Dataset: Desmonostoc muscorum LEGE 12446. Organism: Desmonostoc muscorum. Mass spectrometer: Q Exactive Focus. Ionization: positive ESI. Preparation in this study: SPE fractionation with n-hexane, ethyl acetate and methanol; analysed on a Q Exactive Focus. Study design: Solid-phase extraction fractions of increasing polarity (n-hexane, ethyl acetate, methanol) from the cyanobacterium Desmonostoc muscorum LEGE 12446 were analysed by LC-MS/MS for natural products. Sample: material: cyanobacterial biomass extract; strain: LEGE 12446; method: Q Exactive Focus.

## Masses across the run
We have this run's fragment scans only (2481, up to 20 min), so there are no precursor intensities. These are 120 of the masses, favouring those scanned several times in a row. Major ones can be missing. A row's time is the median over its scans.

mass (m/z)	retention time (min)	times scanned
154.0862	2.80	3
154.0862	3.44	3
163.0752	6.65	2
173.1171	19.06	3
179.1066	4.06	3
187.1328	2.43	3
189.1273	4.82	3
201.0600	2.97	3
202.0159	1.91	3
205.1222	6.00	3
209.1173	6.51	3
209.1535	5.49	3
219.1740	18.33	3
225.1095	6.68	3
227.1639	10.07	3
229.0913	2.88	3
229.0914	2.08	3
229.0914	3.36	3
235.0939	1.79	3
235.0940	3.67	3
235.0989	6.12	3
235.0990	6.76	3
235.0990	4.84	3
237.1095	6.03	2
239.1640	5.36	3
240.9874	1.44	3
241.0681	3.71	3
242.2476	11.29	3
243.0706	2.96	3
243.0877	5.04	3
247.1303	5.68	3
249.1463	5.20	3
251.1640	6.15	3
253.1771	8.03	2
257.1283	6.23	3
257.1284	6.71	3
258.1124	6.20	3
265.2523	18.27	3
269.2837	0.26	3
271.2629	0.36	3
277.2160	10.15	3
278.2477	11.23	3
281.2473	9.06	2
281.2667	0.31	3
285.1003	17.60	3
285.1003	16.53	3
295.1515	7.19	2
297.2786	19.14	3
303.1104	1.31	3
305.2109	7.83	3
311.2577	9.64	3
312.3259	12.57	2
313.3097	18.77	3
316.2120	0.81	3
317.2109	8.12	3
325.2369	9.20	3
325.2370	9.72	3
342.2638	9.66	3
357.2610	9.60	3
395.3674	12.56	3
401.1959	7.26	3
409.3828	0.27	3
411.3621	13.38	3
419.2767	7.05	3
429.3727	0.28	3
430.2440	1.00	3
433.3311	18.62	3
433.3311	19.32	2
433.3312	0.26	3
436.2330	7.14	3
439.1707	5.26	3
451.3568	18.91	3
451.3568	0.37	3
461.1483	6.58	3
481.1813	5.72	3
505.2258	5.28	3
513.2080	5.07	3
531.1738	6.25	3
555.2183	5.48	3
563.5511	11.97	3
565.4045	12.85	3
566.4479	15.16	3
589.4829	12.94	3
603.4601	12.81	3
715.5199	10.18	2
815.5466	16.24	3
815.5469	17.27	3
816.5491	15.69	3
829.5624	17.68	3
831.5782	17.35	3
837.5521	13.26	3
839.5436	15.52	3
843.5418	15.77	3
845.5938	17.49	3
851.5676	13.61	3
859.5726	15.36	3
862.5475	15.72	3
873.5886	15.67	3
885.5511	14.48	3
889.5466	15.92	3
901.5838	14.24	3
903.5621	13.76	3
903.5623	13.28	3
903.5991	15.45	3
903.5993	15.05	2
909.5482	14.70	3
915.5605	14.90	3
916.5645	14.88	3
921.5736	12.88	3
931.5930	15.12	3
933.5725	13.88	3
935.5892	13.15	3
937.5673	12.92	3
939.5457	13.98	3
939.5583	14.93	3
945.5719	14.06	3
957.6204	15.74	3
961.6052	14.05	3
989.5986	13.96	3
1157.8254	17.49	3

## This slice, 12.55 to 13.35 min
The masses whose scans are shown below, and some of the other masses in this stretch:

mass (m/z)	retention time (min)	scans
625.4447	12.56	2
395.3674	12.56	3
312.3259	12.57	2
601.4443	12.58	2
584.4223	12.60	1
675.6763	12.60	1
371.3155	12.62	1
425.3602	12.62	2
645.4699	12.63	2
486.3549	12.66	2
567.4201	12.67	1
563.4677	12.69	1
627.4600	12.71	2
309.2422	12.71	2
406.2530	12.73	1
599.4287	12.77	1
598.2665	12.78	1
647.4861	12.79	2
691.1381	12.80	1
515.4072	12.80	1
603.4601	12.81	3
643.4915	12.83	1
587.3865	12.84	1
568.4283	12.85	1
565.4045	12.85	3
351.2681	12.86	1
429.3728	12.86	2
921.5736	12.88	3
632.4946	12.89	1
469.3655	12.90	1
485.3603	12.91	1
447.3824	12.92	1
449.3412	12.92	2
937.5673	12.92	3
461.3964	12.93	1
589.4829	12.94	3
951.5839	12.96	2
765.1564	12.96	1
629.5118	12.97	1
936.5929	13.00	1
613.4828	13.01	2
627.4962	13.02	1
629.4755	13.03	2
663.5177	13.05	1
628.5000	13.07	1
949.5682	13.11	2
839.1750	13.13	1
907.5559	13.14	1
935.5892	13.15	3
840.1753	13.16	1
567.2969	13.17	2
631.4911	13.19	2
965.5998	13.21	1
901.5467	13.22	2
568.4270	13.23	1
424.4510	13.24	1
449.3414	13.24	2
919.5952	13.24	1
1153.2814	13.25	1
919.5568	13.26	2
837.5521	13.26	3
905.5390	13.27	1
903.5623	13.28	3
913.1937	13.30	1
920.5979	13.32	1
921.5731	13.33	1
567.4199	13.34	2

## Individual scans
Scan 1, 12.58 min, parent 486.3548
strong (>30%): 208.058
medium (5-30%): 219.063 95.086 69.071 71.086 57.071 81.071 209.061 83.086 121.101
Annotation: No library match. No confident formula. Low-mass fragments fit 95.086 C7H11+, 83.086 C6H11+, 81.071 C6H9+, 71.086 C5H11+, 69.071 C5H9+.

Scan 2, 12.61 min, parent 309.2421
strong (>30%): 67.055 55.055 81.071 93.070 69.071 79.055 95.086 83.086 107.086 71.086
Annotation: Tentatively the lipid FA 18:3;O methyl ester (C19H32O3, [M+H]+). Confidence 0.61.
Peak assignments: 55.055 = C4H7+; 67.055 = C5H7+; 69.071 = C5H9+; 71.086 = C5H11+; 79.055 = C6H7+; 81.071 = C6H9+; 83.086 = C6H11+; 93.070 = C7H9+; 95.086 = C7H11+; 107.086 = C8H11+

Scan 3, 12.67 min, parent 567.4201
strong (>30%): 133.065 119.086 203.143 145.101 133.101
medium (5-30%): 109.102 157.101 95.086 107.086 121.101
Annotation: Best ion formula, uncertain: C40H55O2+. A better scan would help confirm this. Confidence 0.90.
Peak assignments: 95.086 = C7H11+; 107.086 = C8H11+; 109.102 = C8H13+; 119.086 = C9H11+; 121.101 = C9H13+; 133.065 = C9H9O+; 133.101 = C10H13+; 145.101 = C11H13+

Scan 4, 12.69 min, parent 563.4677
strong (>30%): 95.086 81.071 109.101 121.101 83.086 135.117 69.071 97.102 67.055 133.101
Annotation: Best ion formula, uncertain: C35H63O5+. Confidence 0.79.
Peak assignments: 67.055 = C5H7+; 69.071 = C5H9+; 81.071 = C6H9+; 83.086 = C6H11+; 95.086 = C7H11+; 97.102 = C7H13+; 109.101 = C8H13+; 121.101 = C9H13+; 133.101 = C10H13+; 135.117 = C10H15+

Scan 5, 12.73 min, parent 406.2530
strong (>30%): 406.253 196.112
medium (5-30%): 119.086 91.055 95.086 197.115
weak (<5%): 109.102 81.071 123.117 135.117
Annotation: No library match. No confident formula. Low-mass fragments fit 123.117 C9H15+, 119.086 C9H11+, 109.102 C8H13+, 95.086 C7H11+, 91.055 C7H7+, 81.071 C6H9+.

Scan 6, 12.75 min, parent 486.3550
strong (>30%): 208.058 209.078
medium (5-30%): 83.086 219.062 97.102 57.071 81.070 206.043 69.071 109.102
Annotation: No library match. No confident formula. Low-mass fragments fit 109.102 C8H13+, 97.102 C7H13+, 83.086 C6H11+, 81.070 C6H9+.

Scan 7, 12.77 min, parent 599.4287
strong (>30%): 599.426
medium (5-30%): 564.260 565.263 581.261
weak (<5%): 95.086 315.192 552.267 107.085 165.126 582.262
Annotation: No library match. No confident formula. Low-mass fragments fit 95.086 C7H11+.

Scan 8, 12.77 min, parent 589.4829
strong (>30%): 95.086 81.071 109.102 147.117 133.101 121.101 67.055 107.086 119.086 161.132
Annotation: Likely formula C37H64O5 ([M+H]+, ion C37H65O5+). Confidence 0.87. Likely class: Glycerolipids. A better scan would help confirm this.
Peak assignments: 67.055 = C5H7+; 81.071 = C6H9+; 95.086 = C7H11+; 107.086 = C8H11+; 109.102 = C8H13+; 119.086 = C9H11+; 121.101 = C9H13+; 133.101 = C10H13+; 147.117 = C11H15+

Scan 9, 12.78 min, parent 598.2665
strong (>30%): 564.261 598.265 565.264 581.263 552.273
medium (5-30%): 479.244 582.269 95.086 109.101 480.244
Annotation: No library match. No confident formula. Low-mass fragments fit 109.101 C8H13+, 95.086 C7H11+.

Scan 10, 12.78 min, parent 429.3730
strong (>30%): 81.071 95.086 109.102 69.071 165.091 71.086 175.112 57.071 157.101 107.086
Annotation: Tentatively CCC(CCC(C)C1CCC2C3C(=O)C=C4CC(O)CCC4(C)C3CCC12C)C(C)C or a related isomer (C29H48O2, [M+H]+). Confidence 0.51. Likely class: Steroids and steroid derivatives.
Possible structures for C29H48O2 [M+H]+ (probability): 34% CCC(CCC(C)C1CCC2C3C(=O)C=C4CC(O)CCC4(C)C3CCC12C)C(C)C; 8% Stigmastane-3,6-dione, CCC(CCC(C)C1CCC2C3CC(=O)C4CC(=O)CCC4(C)C3CCC12C)C(C)C; 4% CCC(CCC(C)C1CCC2C3C(C=O)=C4CC(O)CCC4(C)C3CCC12C)C(C)C; 3% CCC(CCC(C)C1CCC2C3C(=O)C(=O)C4CCCCC4(C)C3CCC12C)C(C)C; 51% something else
Peak assignments: 57.071 = C4H9+; 69.071 = C5H9+; 71.086 = C5H11+; 81.071 = C6H9+; 95.086 = C7H11+; 107.086 = C8H11+; 109.102 = C8H13+; 157.101 = C12H13+

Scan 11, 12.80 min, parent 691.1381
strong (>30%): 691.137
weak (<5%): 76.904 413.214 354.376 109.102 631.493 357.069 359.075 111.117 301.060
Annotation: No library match. No confident formula. Low-mass fragments fit 111.117 C8H15+, 109.102 C8H13+.

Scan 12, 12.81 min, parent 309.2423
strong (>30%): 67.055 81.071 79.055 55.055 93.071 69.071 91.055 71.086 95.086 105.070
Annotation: Tentatively the lipid MG 16:2 (C19H34O4, [M+H-H2O]+). Confidence 0.56.
Peak assignments: 55.055 = C4H7+; 67.055 = C5H7+; 69.071 = C5H9+; 71.086 = C5H11+; 79.055 = C6H7+; 81.071 = C6H9+; 91.055 = C7H7+; 93.071 = C7H9+; 95.086 = C7H11+; 105.070 = C8H9+

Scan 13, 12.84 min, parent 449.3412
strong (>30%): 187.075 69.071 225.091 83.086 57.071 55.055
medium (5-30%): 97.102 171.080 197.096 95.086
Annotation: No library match. No confident formula. Low-mass fragments fit 97.102 C7H13+, 95.086 C7H11+, 83.086 C6H11+, 69.071 C5H9+.

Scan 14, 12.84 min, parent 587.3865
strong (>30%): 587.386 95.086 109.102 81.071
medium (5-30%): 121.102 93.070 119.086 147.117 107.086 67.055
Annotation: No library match. No confident formula. Low-mass fragments fit 121.102 C9H13+, 119.086 C9H11+, 109.102 C8H13+, 107.086 C8H11+, 95.086 C7H11+, 93.070 C7H9+, 81.071 C6H9+.

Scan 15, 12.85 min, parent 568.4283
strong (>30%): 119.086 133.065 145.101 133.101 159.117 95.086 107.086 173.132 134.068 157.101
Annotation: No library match. No confident formula. Low-mass fragments fit 107.086 C8H11+, 95.086 C7H11+.

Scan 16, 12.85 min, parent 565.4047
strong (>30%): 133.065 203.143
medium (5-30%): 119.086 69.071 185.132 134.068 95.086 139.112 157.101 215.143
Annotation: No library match. No confident formula. Low-mass fragments fit 95.086 C7H11+, 69.071 C5H9+.

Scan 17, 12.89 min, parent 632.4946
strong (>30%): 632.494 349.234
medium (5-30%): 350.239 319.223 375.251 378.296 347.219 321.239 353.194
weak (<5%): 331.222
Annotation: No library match. No confident formula.

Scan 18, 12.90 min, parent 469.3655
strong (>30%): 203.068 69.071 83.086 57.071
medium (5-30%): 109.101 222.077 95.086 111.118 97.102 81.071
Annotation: Best ion formula, uncertain: C29H50NaO3+. This ion alone may not settle the call. Confidence 0.67.
Peak assignments: 57.071 = C4H9+; 69.071 = C5H9+; 81.071 = C6H9+; 83.086 = C6H11+; 95.086 = C7H11+; 97.102 = C7H13+; 109.101 = C8H13+; 111.118 = C8H15+

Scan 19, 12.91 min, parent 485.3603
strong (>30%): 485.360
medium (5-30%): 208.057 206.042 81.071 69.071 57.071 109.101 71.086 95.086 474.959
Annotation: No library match. No confident formula. Low-mass fragments fit 109.101 C8H13+, 95.086 C7H11+, 81.071 C6H9+, 71.086 C5H11+, 69.071 C5H9+.

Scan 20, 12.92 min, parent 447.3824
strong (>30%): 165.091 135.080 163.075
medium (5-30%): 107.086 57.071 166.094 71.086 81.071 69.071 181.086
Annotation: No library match. No confident formula. Low-mass fragments fit 107.086 C8H11+, 81.071 C6H9+, 71.086 C5H11+, 69.071 C5H9+.

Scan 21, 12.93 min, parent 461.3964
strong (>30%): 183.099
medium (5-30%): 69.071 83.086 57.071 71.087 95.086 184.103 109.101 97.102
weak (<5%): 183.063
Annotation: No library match. No confident formula. Low-mass fragments fit 109.101 C8H13+, 97.102 C7H13+, 95.086 C7H11+, 83.086 C6H11+, 69.071 C5H9+.

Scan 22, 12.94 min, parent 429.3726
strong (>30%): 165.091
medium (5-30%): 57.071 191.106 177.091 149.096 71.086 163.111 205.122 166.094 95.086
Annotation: Composition C29H49O2+; not identified further. A better scan would help confirm this.

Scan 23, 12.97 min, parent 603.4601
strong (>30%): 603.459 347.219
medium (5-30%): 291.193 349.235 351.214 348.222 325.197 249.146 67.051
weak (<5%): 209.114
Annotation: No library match. No confident formula.

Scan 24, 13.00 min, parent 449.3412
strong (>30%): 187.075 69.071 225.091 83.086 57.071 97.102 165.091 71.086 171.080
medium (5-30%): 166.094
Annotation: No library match. No confident formula. Low-mass fragments fit 97.102 C7H13+, 83.086 C6H11+, 71.086 C5H11+, 69.071 C5H9+.

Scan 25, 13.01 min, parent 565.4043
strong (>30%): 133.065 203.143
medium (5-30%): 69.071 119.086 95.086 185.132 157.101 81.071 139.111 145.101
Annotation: Best ion formula, uncertain: C40H53O2+. This spectrum alone may not be enough to confirm it. Confidence 0.53.
Possible structures for C40H52O2 [M+H]+ (probability): 25% Canthaxanthin (Euglenanone), CC(C=CC=C(C)C=CC1=C(C)C(=O)CCC1(C)C)=CC=CC=C(C)C=CC=C(C)C=CC1=C(C)C(=O)CCC1(C)C; 5% CC(C=CC=C(C)C=CC1=CC(=O)C(C)CC1(C)C)=CC=CC=C(C)C=CC=C(C)C=CC1=C(C)C(=O)CCC1(C)C; 70% something else
Peak assignments: 69.071 = C5H9+; 81.071 = C6H9+; 95.086 = C7H11+; 119.086 = C9H11+; 133.065 = C9H9O+; 145.101 = C11H13+

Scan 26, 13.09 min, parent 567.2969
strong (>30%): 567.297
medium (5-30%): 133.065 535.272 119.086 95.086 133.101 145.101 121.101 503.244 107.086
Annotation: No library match. No confident formula. Low-mass fragments fit 121.101 C9H13+, 119.086 C9H11+, 107.086 C8H11+, 95.086 C7H11+.

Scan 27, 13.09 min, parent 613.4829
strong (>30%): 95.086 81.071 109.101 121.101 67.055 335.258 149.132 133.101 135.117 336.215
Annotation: Likely formula C39H64O5 ([M+H]+, ion C39H65O5+). Confidence 0.95.
Peak assignments: 67.055 = C5H7+; 81.071 = C6H9+; 95.086 = C7H11+; 109.101 = C8H13+; 121.101 = C9H13+; 133.101 = C10H13+

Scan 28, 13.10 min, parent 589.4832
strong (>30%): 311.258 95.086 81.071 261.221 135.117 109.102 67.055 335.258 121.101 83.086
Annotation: Composition C37H65O5+; not identified further. Confidence 0.95.
Peak assignments: 67.055 = C5H7+; 81.071 = C6H9+; 83.086 = C6H11+; 95.086 = C7H11+; 109.102 = C8H13+; 121.101 = C9H13+; 135.117 = C10H15+

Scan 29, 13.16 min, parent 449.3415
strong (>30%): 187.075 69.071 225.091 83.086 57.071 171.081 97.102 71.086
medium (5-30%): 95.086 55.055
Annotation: Composition C31H45O2+; not identified further. Confidence 0.91. Likely class: Prenol lipids.
Peak assignments: 55.055 = C4H7+; 57.071 = C4H9+; 69.071 = C5H9+; 71.086 = C5H11+; 83.086 = C6H11+; 95.086 = C7H11+; 97.102 = C7H13+; 171.081 = C12H11O+

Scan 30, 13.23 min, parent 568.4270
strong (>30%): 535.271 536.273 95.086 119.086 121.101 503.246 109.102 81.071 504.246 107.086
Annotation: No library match. No confident formula. Low-mass fragments fit 109.102 C8H13+, 107.086 C8H11+, 95.086 C7H11+, 81.071 C6H9+.

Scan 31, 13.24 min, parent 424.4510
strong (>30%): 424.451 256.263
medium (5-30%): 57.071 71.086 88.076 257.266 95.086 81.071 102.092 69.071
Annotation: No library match. No confident formula. Low-mass fragments fit 102.092 C5H12NO+, 95.086 C7H11+, 88.076 C4H10NO+, 81.071 C6H9+, 71.086 C5H11+, 69.071 C5H9+.

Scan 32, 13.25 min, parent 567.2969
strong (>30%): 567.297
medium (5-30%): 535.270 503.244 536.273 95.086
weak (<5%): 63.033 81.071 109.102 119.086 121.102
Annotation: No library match. No confident formula. Low-mass fragments fit 121.102 C9H13+, 119.086 C9H11+, 109.102 C8H13+, 95.086 C7H11+, 81.071 C6H9+.

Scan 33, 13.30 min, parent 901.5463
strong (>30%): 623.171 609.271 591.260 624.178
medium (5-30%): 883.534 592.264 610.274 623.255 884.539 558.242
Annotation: Best ion formula, uncertain: C55H73N4O7+.

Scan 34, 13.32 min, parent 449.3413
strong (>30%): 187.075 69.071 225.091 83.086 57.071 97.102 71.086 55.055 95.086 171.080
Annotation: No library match. No confident formula. Low-mass fragments fit 97.102 C7H13+, 95.086 C7H11+, 83.086 C6H11+, 71.086 C5H11+, 69.071 C5H9+.

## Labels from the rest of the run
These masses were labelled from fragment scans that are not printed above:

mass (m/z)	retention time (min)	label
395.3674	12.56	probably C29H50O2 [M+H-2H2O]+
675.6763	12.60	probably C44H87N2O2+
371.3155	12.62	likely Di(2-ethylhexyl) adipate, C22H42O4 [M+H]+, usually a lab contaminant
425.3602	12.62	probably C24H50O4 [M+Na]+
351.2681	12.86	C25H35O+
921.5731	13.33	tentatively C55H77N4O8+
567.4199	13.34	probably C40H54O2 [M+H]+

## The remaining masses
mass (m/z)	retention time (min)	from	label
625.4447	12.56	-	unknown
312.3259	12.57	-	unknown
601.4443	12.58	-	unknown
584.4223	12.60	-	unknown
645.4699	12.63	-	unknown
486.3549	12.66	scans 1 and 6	unknown
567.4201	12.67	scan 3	tentatively C40H55O2+
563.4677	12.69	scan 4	tentatively C35H63O5+
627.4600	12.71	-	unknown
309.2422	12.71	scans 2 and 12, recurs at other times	tentatively FA 18:3;O methyl ester, C19H32O3 [M+H]+ (perhaps background, or a peak's tail)
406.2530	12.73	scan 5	unknown
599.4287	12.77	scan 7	unknown
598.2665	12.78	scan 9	unknown
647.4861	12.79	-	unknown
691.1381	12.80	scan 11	unknown
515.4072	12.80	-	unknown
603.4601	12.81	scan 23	unknown
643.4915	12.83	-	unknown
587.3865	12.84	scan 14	unknown
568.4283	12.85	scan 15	unknown
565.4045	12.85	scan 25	tentatively C40H53O2+
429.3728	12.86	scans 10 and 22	tentatively CCC(CCC(C)C1CCC2C3C(=O)C=C4CC(O)CCC4(C)C3CCC12C)C(C)C or an isomer, C29H48O2 [M+H]+
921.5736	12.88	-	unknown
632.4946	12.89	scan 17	unknown
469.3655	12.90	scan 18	tentatively C29H50NaO3+
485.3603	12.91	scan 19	unknown
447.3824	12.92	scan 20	unknown
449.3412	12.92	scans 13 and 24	unknown
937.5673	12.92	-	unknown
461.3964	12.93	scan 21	unknown
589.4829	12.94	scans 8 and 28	probably C37H64O5 [M+H]+
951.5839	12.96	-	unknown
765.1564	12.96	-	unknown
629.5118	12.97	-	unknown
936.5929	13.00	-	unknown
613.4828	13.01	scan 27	probably C39H64O5 [M+H]+
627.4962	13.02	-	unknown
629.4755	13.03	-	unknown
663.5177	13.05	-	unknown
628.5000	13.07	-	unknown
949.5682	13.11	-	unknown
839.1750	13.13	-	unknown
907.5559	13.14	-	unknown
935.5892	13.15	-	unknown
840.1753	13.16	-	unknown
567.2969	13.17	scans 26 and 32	unknown
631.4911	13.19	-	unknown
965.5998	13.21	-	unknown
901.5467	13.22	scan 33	tentatively C55H73N4O7+
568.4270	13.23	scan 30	unknown
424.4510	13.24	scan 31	unknown
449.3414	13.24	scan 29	C31H45O2+
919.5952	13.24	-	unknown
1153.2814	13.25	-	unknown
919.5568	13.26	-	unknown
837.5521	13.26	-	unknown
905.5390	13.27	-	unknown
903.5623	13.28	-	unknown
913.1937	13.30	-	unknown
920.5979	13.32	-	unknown